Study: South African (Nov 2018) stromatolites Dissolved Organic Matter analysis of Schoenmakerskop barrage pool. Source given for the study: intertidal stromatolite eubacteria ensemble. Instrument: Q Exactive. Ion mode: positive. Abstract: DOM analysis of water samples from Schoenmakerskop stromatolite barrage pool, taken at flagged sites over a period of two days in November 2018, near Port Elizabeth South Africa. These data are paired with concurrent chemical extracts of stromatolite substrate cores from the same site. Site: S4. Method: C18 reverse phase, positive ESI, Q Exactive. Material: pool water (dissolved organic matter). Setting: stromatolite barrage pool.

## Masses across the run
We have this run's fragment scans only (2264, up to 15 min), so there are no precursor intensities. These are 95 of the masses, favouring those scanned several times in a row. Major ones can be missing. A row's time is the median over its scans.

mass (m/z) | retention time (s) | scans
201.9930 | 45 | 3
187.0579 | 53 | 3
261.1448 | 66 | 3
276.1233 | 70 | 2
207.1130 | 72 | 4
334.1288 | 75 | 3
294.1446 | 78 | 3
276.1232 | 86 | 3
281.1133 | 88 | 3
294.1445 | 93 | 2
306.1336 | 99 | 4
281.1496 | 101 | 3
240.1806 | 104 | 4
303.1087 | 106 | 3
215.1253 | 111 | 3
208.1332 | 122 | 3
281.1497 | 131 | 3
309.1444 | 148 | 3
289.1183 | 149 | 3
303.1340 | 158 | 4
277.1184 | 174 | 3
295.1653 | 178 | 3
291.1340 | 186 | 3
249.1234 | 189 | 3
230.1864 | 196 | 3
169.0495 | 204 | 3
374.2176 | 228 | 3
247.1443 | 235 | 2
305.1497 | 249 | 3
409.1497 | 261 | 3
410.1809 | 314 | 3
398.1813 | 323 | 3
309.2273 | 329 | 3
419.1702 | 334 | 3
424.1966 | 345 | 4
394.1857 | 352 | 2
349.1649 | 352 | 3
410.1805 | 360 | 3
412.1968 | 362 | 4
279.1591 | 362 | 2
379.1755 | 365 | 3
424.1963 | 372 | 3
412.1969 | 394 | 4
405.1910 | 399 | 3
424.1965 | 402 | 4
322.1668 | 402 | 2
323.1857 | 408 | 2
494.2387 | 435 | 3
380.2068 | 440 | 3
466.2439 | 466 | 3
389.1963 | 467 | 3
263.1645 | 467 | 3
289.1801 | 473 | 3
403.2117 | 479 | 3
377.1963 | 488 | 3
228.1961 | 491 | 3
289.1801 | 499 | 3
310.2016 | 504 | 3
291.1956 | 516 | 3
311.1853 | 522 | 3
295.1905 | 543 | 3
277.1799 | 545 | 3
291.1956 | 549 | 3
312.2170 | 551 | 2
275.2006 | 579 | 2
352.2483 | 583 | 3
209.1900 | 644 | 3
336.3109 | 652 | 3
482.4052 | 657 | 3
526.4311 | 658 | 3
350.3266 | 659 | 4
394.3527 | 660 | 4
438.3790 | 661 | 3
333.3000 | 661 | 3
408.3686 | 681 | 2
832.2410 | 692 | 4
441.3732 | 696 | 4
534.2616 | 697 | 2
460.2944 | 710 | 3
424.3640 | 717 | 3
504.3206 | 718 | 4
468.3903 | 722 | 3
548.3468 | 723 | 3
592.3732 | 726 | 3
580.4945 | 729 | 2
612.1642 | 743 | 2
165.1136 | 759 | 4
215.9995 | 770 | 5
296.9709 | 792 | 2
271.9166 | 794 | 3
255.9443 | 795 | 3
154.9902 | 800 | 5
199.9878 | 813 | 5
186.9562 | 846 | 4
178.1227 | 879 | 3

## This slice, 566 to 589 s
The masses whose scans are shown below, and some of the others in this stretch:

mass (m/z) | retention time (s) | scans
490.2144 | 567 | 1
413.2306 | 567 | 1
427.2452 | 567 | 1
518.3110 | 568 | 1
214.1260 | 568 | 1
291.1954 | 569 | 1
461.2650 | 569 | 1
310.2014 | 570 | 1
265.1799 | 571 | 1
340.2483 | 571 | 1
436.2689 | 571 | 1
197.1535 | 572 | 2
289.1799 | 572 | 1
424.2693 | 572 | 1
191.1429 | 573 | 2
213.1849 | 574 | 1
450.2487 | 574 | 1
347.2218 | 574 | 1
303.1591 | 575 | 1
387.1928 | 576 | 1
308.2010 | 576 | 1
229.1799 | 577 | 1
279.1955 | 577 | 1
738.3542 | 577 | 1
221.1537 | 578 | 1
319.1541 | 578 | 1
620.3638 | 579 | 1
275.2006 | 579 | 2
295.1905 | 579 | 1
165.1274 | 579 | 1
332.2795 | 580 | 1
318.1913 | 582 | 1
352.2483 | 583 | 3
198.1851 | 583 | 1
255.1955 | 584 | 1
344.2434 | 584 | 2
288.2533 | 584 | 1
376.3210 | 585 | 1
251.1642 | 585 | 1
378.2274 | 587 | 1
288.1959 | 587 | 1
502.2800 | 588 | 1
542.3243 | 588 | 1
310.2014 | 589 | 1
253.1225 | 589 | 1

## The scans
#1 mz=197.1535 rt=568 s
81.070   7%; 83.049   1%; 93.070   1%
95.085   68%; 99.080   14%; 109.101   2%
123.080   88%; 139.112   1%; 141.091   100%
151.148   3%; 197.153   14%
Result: The ion is C12H21O2+. Confidence 1.00.
Peak formulas, by exact mass: m/z 81.070 C6H9+; m/z 95.085 C7H11+; m/z 99.080 C6H11O+ loss of C6H10O; m/z 123.080 C8H11O+ loss of C4H10O; m/z 141.091 C8H13O2+ loss of C4H8; m/z 197.153 precursor

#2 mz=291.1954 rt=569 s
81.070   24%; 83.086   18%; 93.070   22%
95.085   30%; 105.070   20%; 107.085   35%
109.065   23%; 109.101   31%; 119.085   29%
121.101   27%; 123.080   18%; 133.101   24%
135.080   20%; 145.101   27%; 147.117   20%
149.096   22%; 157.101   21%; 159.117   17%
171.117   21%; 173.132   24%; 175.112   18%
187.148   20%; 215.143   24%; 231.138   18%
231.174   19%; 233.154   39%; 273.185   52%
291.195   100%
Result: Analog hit: Dihydroartemisinin | CC1CCC2C(C)C(O)OC3OC4(C)CCC1C32OO4 | [M+H-2H2O]+ | delta +42.0470 | +C3H6. Ion formula C18H27O3+. The link is tentative.
Peak formulas, by exact mass: m/z 81.070 C6H9+; m/z 93.070 C7H9+; m/z 95.085 C7H11+; m/z 105.070 C8H9+; m/z 107.085 C8H11+; m/z 109.065 C7H9O+; m/z 109.101 C8H13+; m/z 119.085 C9H11+; m/z 123.080 C8H11O+; m/z 133.101 C10H13+; m/z 135.080 C9H11O+; m/z 145.101 C11H13+; m/z 147.117 C11H15+; m/z 149.096 C10H13O+; m/z 157.101 C12H13+; m/z 159.117 C12H15+; m/z 171.117 C13H15+; m/z 173.132 C13H17+; m/z 175.112 C12H15O+; m/z 187.148 C14H19+; m/z 215.143 C15H19O+ loss of C3H8O2; m/z 231.138 C15H19O2+ loss of C3H8O; m/z 231.174 C16H23O+ loss of C2H4O2; m/z 233.154 C15H21O2+ loss of C3H6O; m/z 273.185 C18H25O2+ loss of H2O; m/z 291.195 precursor

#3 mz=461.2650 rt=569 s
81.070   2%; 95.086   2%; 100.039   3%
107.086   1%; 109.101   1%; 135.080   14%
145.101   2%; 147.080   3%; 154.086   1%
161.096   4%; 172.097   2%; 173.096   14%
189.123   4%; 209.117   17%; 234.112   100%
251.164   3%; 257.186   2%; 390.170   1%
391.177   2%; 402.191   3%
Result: Ion C25H37N2O6+, likely [M+NH4]+ of C25H33NO6; structure open. Confidence 0.93. Likely class: Benzene and substituted derivatives.
Peak formulas, by exact mass: m/z 135.080 C9H11O+; m/z 161.096 C11H13O+; m/z 173.096 C12H13O+; m/z 209.117 C12H17O3+; m/z 234.112 C13H16NO3+
Structure candidates for C25H33NO6 [M+NH4]+, most likely first: 20% CC(C)OCC(O)COc1ccc(C(C)(C)c2ccc(OCC3CNC(=O)O3)cc2)cc1 (in silico); 80% other

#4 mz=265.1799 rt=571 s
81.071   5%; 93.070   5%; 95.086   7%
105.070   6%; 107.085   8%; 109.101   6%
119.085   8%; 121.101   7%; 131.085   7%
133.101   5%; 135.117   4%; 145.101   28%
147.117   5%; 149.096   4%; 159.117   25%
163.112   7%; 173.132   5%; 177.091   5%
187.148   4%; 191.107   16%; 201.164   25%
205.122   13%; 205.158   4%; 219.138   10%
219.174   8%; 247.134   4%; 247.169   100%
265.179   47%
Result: The ion is C16H25O3+. Confidence 1.00.
Peak formulas, by exact mass: m/z 81.071 C6H9+; m/z 93.070 C7H9+; m/z 95.086 C7H11+; m/z 105.070 C8H9+; m/z 107.085 C8H11+; m/z 109.101 C8H13+; m/z 119.085 C9H11+; m/z 131.085 C10H11+; m/z 133.101 C10H13+; m/z 135.117 C10H15+; m/z 145.101 C11H13+; m/z 147.117 C11H15+; m/z 159.117 C12H15+; m/z 163.112 C11H15O+; m/z 173.132 C13H17+ loss of C3H8O3; m/z 177.091 C11H13O2+ loss of C5H12O; m/z 191.107 C12H15O2+ loss of C4H10O; m/z 201.164 C15H21+ loss of CH2O2 + H2O; m/z 205.122 C13H17O2+ loss of C3H8O; m/z 205.158 C14H21O+ loss of C2H4O2; m/z 219.138 C14H19O2+ loss of C2H6O; m/z 219.174 C15H23O+ loss of CH2O2; m/z 247.169 C16H23O2+ loss of H2O; m/z 265.179 precursor

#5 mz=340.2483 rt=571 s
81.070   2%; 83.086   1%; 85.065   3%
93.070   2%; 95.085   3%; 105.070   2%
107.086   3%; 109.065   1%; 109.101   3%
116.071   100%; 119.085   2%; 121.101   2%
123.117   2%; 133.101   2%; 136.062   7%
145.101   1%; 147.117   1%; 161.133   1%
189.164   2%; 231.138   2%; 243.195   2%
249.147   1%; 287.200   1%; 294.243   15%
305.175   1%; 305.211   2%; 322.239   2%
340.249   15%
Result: Ion C19H34NO4+, likely [M+H]+ of C19H33NO4; structure open. Confidence 0.98.
Peak formulas, by exact mass: m/z 116.071 C5H10NO2+; m/z 294.243 C18H32NO2+ loss of CH2O2; m/z 340.249 precursor

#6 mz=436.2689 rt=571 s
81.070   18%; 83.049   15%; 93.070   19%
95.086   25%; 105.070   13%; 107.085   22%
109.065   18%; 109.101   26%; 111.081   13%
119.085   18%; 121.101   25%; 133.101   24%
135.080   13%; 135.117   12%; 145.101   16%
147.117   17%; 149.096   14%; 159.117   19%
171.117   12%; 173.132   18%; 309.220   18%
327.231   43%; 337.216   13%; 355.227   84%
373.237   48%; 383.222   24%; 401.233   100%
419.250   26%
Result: Ion C24H38NO6+, likely [M+NH4]+ of C24H34O6; structure open. Confidence 0.98.
Peak formulas, by exact mass: m/z 81.070 C6H9+; m/z 83.049 C5H7O+; m/z 93.070 C7H9+; m/z 95.086 C7H11+; m/z 105.070 C8H9+; m/z 107.085 C8H11+; m/z 109.065 C7H9O+; m/z 109.101 C8H13+; m/z 111.081 C7H11O+; m/z 119.085 C9H11+; m/z 133.101 C10H13+; m/z 135.080 C9H11O+; m/z 135.117 C10H15+; m/z 145.101 C11H13+; m/z 147.117 C11H15+; m/z 149.096 C10H13O+; m/z 159.117 C12H15+; m/z 171.117 C13H15+; m/z 173.132 C13H17+; m/z 327.231 C22H31O2+; m/z 337.216 C23H29O2+; m/z 355.227 C23H31O3+; m/z 373.237 C23H33O4+ loss of CH5NO2; m/z 383.222 C24H31O4+ loss of 2 H2O + NH3; m/z 401.233 C24H33O5+ loss of H2O + NH3
Structure candidates for C24H34O6 [M+NH4]+, most likely first: 16% CC(C)C1=CC23CCC4C(C)(C(=O)O)CCCC4(C)C2CC1C(C(=O)O)C3C(=O)O; 4% CC(C)C1=CC23CCC4C(C)(C(=O)O)CCCC4(C)C2CC1C(OC=O)C3C(=O)O; 80% other

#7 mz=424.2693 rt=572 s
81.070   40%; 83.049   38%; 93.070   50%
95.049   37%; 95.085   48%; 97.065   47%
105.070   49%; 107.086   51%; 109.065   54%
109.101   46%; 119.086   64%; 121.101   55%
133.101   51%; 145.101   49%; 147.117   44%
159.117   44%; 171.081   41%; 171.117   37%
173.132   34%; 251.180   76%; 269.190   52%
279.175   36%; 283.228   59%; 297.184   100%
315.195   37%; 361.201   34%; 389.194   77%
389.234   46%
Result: Ion C23H38NO6+, likely [M+NH4]+ of C23H34O6; structure open. Confidence 0.98.
Peak formulas, by exact mass: m/z 81.070 C6H9+; m/z 83.049 C5H7O+; m/z 93.070 C7H9+; m/z 95.049 C6H7O+; m/z 95.085 C7H11+; m/z 97.065 C6H9O+; m/z 105.070 C8H9+; m/z 107.086 C8H11+; m/z 109.065 C7H9O+; m/z 109.101 C8H13+; m/z 119.086 C9H11+; m/z 133.101 C10H13+; m/z 145.101 C11H13+; m/z 147.117 C11H15+; m/z 159.117 C12H15+; m/z 171.081 C12H11O+; m/z 171.117 C13H15+; m/z 173.132 C13H17+; m/z 279.175 C20H23O+; m/z 297.184 C20H25O2+; m/z 315.195 C20H27O3+; m/z 361.201 C21H29O5+

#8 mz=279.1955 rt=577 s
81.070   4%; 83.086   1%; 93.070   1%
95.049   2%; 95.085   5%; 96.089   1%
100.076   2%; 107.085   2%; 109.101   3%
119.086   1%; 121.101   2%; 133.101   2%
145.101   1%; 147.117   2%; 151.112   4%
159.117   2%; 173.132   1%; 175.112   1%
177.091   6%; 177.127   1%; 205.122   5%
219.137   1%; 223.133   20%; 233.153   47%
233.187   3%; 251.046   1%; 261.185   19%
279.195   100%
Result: The ion is C17H27O3+. Confidence 0.99.
Peak formulas, by exact mass: m/z 81.070 C6H9+; m/z 95.085 C7H11+; m/z 107.085 C8H11+; m/z 109.101 C8H13+; m/z 147.117 C11H15+; m/z 151.112 C10H15O+; m/z 177.091 C11H13O2+; m/z 205.122 C13H17O2+ loss of C4H10O; m/z 223.133 C13H19O3+ loss of C4H8; m/z 233.153 C15H21O2+ loss of C2H6O; m/z 261.185 C17H25O2+ loss of H2O; m/z 279.195 precursor

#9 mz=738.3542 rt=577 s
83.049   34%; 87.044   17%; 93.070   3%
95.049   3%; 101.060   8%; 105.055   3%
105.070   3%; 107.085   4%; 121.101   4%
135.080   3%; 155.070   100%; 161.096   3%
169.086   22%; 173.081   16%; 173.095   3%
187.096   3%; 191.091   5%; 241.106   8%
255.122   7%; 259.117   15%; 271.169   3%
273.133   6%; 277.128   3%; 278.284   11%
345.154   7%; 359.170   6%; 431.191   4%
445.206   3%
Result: Ion C33H56NO17+, likely [M+NH4]+ of C33H52O17; structure open. Confidence 0.97.
Peak formulas, by exact mass: m/z 83.049 C5H7O+; m/z 87.044 C4H7O2+; m/z 101.060 C5H9O2+; m/z 155.070 C8H11O3+; m/z 169.086 C9H13O3+; m/z 173.081 C8H13O4+; m/z 191.091 C8H15O5+; m/z 255.122 C13H19O5+; m/z 259.117 C12H19O6+; m/z 273.133 C13H21O6+; m/z 278.284 C19H36N+; m/z 345.154 C16H25O8+; m/z 359.170 C17H27O8+

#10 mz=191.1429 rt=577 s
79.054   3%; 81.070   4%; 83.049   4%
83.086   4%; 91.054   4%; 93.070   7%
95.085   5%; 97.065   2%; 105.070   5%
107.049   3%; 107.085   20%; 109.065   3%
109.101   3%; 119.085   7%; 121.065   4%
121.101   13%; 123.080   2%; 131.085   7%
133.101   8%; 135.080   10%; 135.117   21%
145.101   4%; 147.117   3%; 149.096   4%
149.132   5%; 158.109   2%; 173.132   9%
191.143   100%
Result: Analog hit: Dihydrojasmonic Acid | CCCCCC1C(=O)CCC1CC(=O)O | [M+H-2H2O]+ | delta +14.0157 | +CH2. Ion formula C13H19O+. Reads as one more CH2 (methylated form or homolog). Treat the relationship as a lead only.
Peak formulas, by exact mass: m/z 79.054 C6H7+; m/z 81.070 C6H9+; m/z 83.049 C5H7O+; m/z 83.086 C6H11+; m/z 91.054 C7H7+; m/z 93.070 C7H9+ loss of C6H10O; m/z 95.085 C7H11+ loss of C6H8O; m/z 97.065 C6H9O+ loss of C7H10; m/z 105.070 C8H9+ loss of C5H10O; m/z 107.049 C7H7O+ loss of C6H12; m/z 107.085 C8H11+ loss of C5H8O; m/z 109.065 C7H9O+ loss of C6H10; m/z 109.101 C8H13+ loss of C5H6O; m/z 119.085 C9H11+ loss of C4H8O; m/z 121.065 C8H9O+ loss of C5H10; m/z 123.080 C8H11O+ loss of C5H8; m/z 131.085 C10H11+ loss of C3H8O; m/z 133.101 C10H13+ loss of C3H6O; m/z 135.080 C9H11O+ loss of C4H8; m/z 135.117 C10H15+ loss of C3H4O; m/z 145.101 C11H13+ loss of C2H6O; m/z 147.117 C11H15+ loss of C2H4O; m/z 149.096 C10H13O+ loss of C3H6; m/z 149.132 C11H17+ loss of C2H2O; m/z 158.109 C12H14+•; m/z 173.132 C13H17+ loss of H2O; m/z 191.143 precursor

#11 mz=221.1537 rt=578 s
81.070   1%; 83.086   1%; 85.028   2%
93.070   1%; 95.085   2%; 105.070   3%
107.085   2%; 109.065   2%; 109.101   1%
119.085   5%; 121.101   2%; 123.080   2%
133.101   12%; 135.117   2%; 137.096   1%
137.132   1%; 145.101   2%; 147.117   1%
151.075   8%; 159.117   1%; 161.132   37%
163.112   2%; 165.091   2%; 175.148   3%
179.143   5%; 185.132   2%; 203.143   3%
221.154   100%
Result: The ion is C14H21O2+. Confidence 1.00.
Peak formulas, by exact mass: m/z 85.028 C4H5O2+; m/z 95.085 C7H11+; m/z 105.070 C8H9+; m/z 107.085 C8H11+; m/z 109.065 C7H9O+; m/z 119.085 C9H11+; m/z 123.080 C8H11O+ loss of C6H10O; m/z 133.101 C10H13+ loss of C4H8O2; m/z 135.117 C10H15+ loss of C4H6O2; m/z 145.101 C11H13+ loss of C3H8O2; m/z 151.075 C9H11O2+ loss of C5H10; m/z 161.132 C12H17+ loss of C2H4O2; m/z 163.112 C11H15O+ loss of C3H6O; m/z 165.091 C10H13O2+ loss of C4H8; m/z 175.148 C13H19+ loss of CH2O2; m/z 179.143 C12H19O+ loss of C2H2O; m/z 185.132 C14H17+ loss of 2 H2O; m/z 203.143 C14H19O+ loss of H2O; m/z 221.154 precursor

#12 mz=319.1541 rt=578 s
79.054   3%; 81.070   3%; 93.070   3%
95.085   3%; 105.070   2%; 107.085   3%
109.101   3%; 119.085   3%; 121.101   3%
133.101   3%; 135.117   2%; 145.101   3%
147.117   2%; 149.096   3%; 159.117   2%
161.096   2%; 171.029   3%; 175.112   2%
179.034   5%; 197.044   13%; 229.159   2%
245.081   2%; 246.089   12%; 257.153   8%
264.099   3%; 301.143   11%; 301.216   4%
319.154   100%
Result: The ion is C18H23O5+. Confidence 0.95.
Peak formulas, by exact mass: m/z 79.054 C6H7+; m/z 81.070 C6H9+; m/z 93.070 C7H9+; m/z 95.085 C7H11+; m/z 105.070 C8H9+; m/z 107.085 C8H11+; m/z 109.101 C8H13+; m/z 119.085 C9H11+; m/z 133.101 C10H13+; m/z 135.117 C10H15+; m/z 145.101 C11H13+; m/z 147.117 C11H15+; m/z 149.096 C10H13O+; m/z 159.117 C12H15+; m/z 161.096 C11H13O+; m/z 171.029 C7H7O5+; m/z 175.112 C12H15O+; m/z 179.034 C9H7O4+; m/z 197.044 C9H9O5+; m/z 229.159 C16H21O+ loss of C2H2O4; m/z 245.081 C14H13O4+ loss of C4H10O; m/z 246.089 C14H14O4+•; m/z 257.153 C17H21O2+ loss of CH2O3; m/z 264.099 C14H16O5+•; m/z 301.143 C18H21O4+ loss of H2O; m/z 319.154 precursor

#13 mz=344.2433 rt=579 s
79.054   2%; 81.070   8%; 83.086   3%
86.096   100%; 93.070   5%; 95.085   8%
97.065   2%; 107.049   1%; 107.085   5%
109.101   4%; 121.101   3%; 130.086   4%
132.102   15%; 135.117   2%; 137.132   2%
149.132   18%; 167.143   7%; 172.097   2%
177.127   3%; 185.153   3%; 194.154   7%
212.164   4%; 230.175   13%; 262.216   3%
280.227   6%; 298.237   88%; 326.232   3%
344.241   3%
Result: Ion C18H34NO5+, likely [M+H]+ of C18H33NO5; structure open. Confidence 0.96.
Peak formulas, by exact mass: m/z 81.070 C6H9+; m/z 86.096 C5H12N+; m/z 93.070 C7H9+; m/z 95.085 C7H11+; m/z 107.085 C8H11+; m/z 132.102 C6H14NO2+; m/z 149.132 C11H17+; m/z 167.143 C11H19O+; m/z 194.154 C12H20NO+; m/z 230.175 C12H24NO3+; m/z 280.227 C17H30NO2+ loss of CH2O2 + H2O; m/z 298.237 C17H32NO3+ loss of CH2O2; m/z 344.241 precursor

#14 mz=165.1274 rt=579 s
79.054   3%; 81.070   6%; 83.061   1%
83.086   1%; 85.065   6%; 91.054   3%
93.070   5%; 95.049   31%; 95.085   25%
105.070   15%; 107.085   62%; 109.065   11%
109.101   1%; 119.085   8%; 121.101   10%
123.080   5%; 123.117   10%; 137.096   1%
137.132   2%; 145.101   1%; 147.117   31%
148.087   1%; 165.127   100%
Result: The ion is C11H17O+. Confidence 1.00.
Peak formulas, by exact mass: m/z 79.054 C6H7+ loss of C5H10O; m/z 81.070 C6H9+ loss of C5H8O; m/z 85.065 C5H9O+ loss of C6H8; m/z 91.054 C7H7+ loss of C4H10O; m/z 93.070 C7H9+ loss of C4H8O; m/z 95.049 C6H7O+ loss of C5H10; m/z 95.085 C7H11+ loss of C4H6O; m/z 105.070 C8H9+ loss of C3H8O; m/z 107.085 C8H11+ loss of C3H6O; m/z 109.065 C7H9O+ loss of C4H8; m/z 119.085 C9H11+ loss of C2H6O; m/z 123.080 C8H11O+ loss of C3H6; m/z 123.117 C9H15+ loss of C2H2O; m/z 147.117 C11H15+ loss of H2O; m/z 165.127 precursor

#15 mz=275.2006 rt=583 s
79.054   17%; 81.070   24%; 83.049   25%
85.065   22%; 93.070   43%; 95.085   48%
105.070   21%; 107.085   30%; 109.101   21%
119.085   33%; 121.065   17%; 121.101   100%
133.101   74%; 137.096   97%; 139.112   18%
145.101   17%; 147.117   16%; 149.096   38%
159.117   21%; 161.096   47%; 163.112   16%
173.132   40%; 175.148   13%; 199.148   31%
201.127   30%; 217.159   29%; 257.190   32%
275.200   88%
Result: The ion is C18H27O2+. Confidence 1.00.
Peak formulas, by exact mass: m/z 79.054 C6H7+; m/z 81.070 C6H9+; m/z 83.049 C5H7O+; m/z 85.065 C5H9O+; m/z 93.070 C7H9+; m/z 95.085 C7H11+; m/z 105.070 C8H9+; m/z 107.085 C8H11+; m/z 109.101 C8H13+; m/z 119.085 C9H11+; m/z 121.065 C8H9O+; m/z 133.101 C10H13+; m/z 137.096 C9H13O+; m/z 139.112 C9H15O+; m/z 145.101 C11H13+; m/z 147.117 C11H15+; m/z 149.096 C10H13O+; m/z 159.117 C12H15+; m/z 161.096 C11H13O+; m/z 163.112 C11H15O+; m/z 173.132 C13H17+; m/z 175.148 C13H19+; m/z 199.148 C15H19+ loss of C3H8O2; m/z 201.127 C14H17O+ loss of C4H10O; m/z 217.159 C15H21O+ loss of C3H6O; m/z 257.190 C18H25O+ loss of H2O; m/z 275.200 precursor
Structure candidates for C18H26O2 [M+H]+, most likely first: 6% CC(=O)CCC=C(C)C=CC1C(C)=CC(=O)CC1(C)C; 4% CC(=O)C=CC=C(C)C=CC1=C(C)C(O)CCC1(C)C; 4% CC(=O)C=CC=C(C)C=CC12OC1(C)CCCC2(C)C; 86% other

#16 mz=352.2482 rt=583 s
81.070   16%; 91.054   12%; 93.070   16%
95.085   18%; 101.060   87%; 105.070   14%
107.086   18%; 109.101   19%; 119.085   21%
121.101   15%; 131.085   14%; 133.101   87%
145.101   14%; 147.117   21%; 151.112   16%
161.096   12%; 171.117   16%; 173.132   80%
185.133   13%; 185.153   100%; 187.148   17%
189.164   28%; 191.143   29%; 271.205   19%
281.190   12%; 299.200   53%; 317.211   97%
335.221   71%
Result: Ion C20H34NO4+, likely [M+NH4]+ of C20H30O4; structure open. Confidence 0.97.
Peak formulas, by exact mass: m/z 81.070 C6H9+; m/z 91.054 C7H7+; m/z 93.070 C7H9+; m/z 95.085 C7H11+; m/z 101.060 C5H9O2+; m/z 105.070 C8H9+; m/z 107.086 C8H11+; m/z 109.101 C8H13+; m/z 119.085 C9H11+; m/z 131.085 C10H11+; m/z 133.101 C10H13+; m/z 145.101 C11H13+; m/z 147.117 C11H15+; m/z 151.112 C10H15O+; m/z 161.096 C11H13O+; m/z 171.117 C13H15+; m/z 173.132 C13H17+; m/z 185.133 C14H17+; m/z 185.153 C11H21O2+; m/z 187.148 C14H19+; m/z 189.164 C14H21+; m/z 191.143 C13H19O+; m/z 271.205 C19H27O+; m/z 281.190 C20H25O+; m/z 299.200 C20H27O2+ loss of 2 H2O + NH3; m/z 317.211 C20H29O3+ loss of H2O + NH3; m/z 335.221 C20H31O4+ loss of NH3

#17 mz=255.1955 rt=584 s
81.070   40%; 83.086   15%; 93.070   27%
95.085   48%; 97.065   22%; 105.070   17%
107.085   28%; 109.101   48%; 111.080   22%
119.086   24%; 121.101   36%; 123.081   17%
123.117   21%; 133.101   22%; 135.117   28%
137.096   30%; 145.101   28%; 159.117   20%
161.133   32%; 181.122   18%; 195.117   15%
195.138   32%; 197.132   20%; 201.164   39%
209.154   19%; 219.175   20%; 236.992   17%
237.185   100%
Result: The ion is C15H27O3+. Confidence 0.99.
Peak formulas, by exact mass: m/z 81.070 C6H9+; m/z 83.086 C6H11+; m/z 93.070 C7H9+; m/z 95.085 C7H11+; m/z 97.065 C6H9O+; m/z 105.070 C8H9+; m/z 107.085 C8H11+; m/z 109.101 C8H13+; m/z 111.080 C7H11O+; m/z 119.086 C9H11+; m/z 123.081 C8H11O+; m/z 123.117 C9H15+; m/z 133.101 C10H13+; m/z 135.117 C10H15+; m/z 137.096 C9H13O+; m/z 159.117 C12H15+; m/z 161.133 C12H17+; m/z 181.122 C11H17O2+ loss of C4H10O; m/z 195.138 C12H19O2+ loss of C3H8O; m/z 201.164 C15H21+ loss of 3 H2O; m/z 209.154 C13H21O2+ loss of C2H6O; m/z 219.175 C15H23O+ loss of 2 H2O; m/z 237.185 C15H25O2+ loss of H2O

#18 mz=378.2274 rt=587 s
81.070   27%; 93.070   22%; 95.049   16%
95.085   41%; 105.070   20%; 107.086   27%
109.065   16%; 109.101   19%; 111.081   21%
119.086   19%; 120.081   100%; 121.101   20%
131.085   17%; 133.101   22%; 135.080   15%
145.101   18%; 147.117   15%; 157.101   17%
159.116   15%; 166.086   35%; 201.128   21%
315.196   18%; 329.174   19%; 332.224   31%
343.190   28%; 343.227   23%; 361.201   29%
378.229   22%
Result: The ion is C21H32NO5+. Confidence 0.96.
Peak formulas, by exact mass: m/z 81.070 C6H9+; m/z 93.070 C7H9+; m/z 95.049 C6H7O+; m/z 95.085 C7H11+; m/z 105.070 C8H9+; m/z 107.086 C8H11+; m/z 109.065 C7H9O+; m/z 109.101 C8H13+; m/z 111.081 C7H11O+; m/z 119.086 C9H11+; m/z 120.081 C8H10N+; m/z 131.085 C10H11+; m/z 133.101 C10H13+; m/z 135.080 C9H11O+; m/z 145.101 C11H13+; m/z 147.117 C11H15+; m/z 157.101 C12H13+; m/z 159.116 C12H15+; m/z 166.086 C9H12NO2+; m/z 201.128 C14H17O+; m/z 315.196 C20H27O3+ loss of CH5NO2; m/z 329.174 C20H25O4+; m/z 343.190 C21H27O4+ loss of H2O + NH3; m/z 361.201 C21H29O5+ loss of NH3; m/z 378.229 precursor

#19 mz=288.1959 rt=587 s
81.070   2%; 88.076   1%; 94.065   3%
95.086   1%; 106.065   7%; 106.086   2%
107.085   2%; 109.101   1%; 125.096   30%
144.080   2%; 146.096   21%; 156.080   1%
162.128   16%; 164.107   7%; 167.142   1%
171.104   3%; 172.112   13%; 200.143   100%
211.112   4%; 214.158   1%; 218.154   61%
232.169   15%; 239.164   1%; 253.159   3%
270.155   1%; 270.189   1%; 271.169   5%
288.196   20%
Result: The ion is C18H26NO2+. Confidence 0.99.
Peak formulas, by exact mass: m/z 106.065 C7H8N+; m/z 125.096 C8H13O+; m/z 146.096 C10H12N+; m/z 162.128 C11H16N+; m/z 164.107 C10H14NO+; m/z 172.112 C12H14N+; m/z 200.143 C14H18N+ loss of C4H8O2; m/z 218.154 C14H20NO+ loss of C4H6O; m/z 232.169 C15H22NO+ loss of C3H4O; m/z 271.169 C18H23O2+ loss of NH3; m/z 288.196 precursor

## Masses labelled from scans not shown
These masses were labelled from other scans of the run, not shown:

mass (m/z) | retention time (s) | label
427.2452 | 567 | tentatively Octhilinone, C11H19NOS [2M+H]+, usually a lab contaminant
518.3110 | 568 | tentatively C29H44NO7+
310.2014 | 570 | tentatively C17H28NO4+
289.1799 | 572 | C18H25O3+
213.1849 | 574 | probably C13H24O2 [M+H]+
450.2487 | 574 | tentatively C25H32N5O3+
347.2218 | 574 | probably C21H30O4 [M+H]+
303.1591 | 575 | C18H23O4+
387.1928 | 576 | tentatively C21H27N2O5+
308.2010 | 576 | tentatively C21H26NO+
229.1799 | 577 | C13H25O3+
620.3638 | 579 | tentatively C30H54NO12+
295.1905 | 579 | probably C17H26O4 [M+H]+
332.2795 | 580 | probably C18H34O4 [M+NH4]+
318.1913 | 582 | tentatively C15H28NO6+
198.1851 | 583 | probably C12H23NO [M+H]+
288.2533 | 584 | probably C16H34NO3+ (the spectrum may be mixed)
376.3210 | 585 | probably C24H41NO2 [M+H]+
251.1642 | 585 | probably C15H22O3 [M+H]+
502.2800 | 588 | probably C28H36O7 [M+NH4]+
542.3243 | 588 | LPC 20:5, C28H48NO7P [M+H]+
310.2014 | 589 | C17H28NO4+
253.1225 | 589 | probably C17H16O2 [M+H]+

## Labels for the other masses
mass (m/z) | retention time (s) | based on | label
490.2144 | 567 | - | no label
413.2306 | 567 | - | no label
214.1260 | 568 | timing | probably [M+H]+ of the molecule that gives 427.2452 (tentatively Octhilinone), usually a lab contaminant
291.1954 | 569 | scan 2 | C18H27O3+
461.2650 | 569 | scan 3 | probably C25H33NO6 [M+NH4]+
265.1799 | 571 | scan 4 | C16H25O3+
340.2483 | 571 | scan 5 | probably C19H33NO4 [M+H]+
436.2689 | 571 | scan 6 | probably C24H34O6 [M+NH4]+
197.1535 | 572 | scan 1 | C12H21O2+
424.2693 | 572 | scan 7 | probably C23H34O6 [M+NH4]+
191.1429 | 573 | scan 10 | C13H19O+
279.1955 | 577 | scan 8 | C17H27O3+
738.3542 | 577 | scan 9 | probably C33H52O17 [M+NH4]+
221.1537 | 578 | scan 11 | C14H21O2+
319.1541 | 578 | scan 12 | C18H23O5+
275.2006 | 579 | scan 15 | C18H27O2+
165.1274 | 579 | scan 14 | C11H17O+
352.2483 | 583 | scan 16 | probably C20H30O4 [M+NH4]+
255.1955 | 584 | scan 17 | C15H27O3+
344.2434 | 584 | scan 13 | probably C18H33NO5 [M+H]+
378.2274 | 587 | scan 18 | C21H32NO5+
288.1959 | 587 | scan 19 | C18H26NO2+

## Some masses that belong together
- At 567 s, 2 masses probably come from one molecule, tentatively Octhilinone (C11H19NOS), usually a lab contaminant: 427.2452 [2M+H]+ and 214.1260 [M+H]+.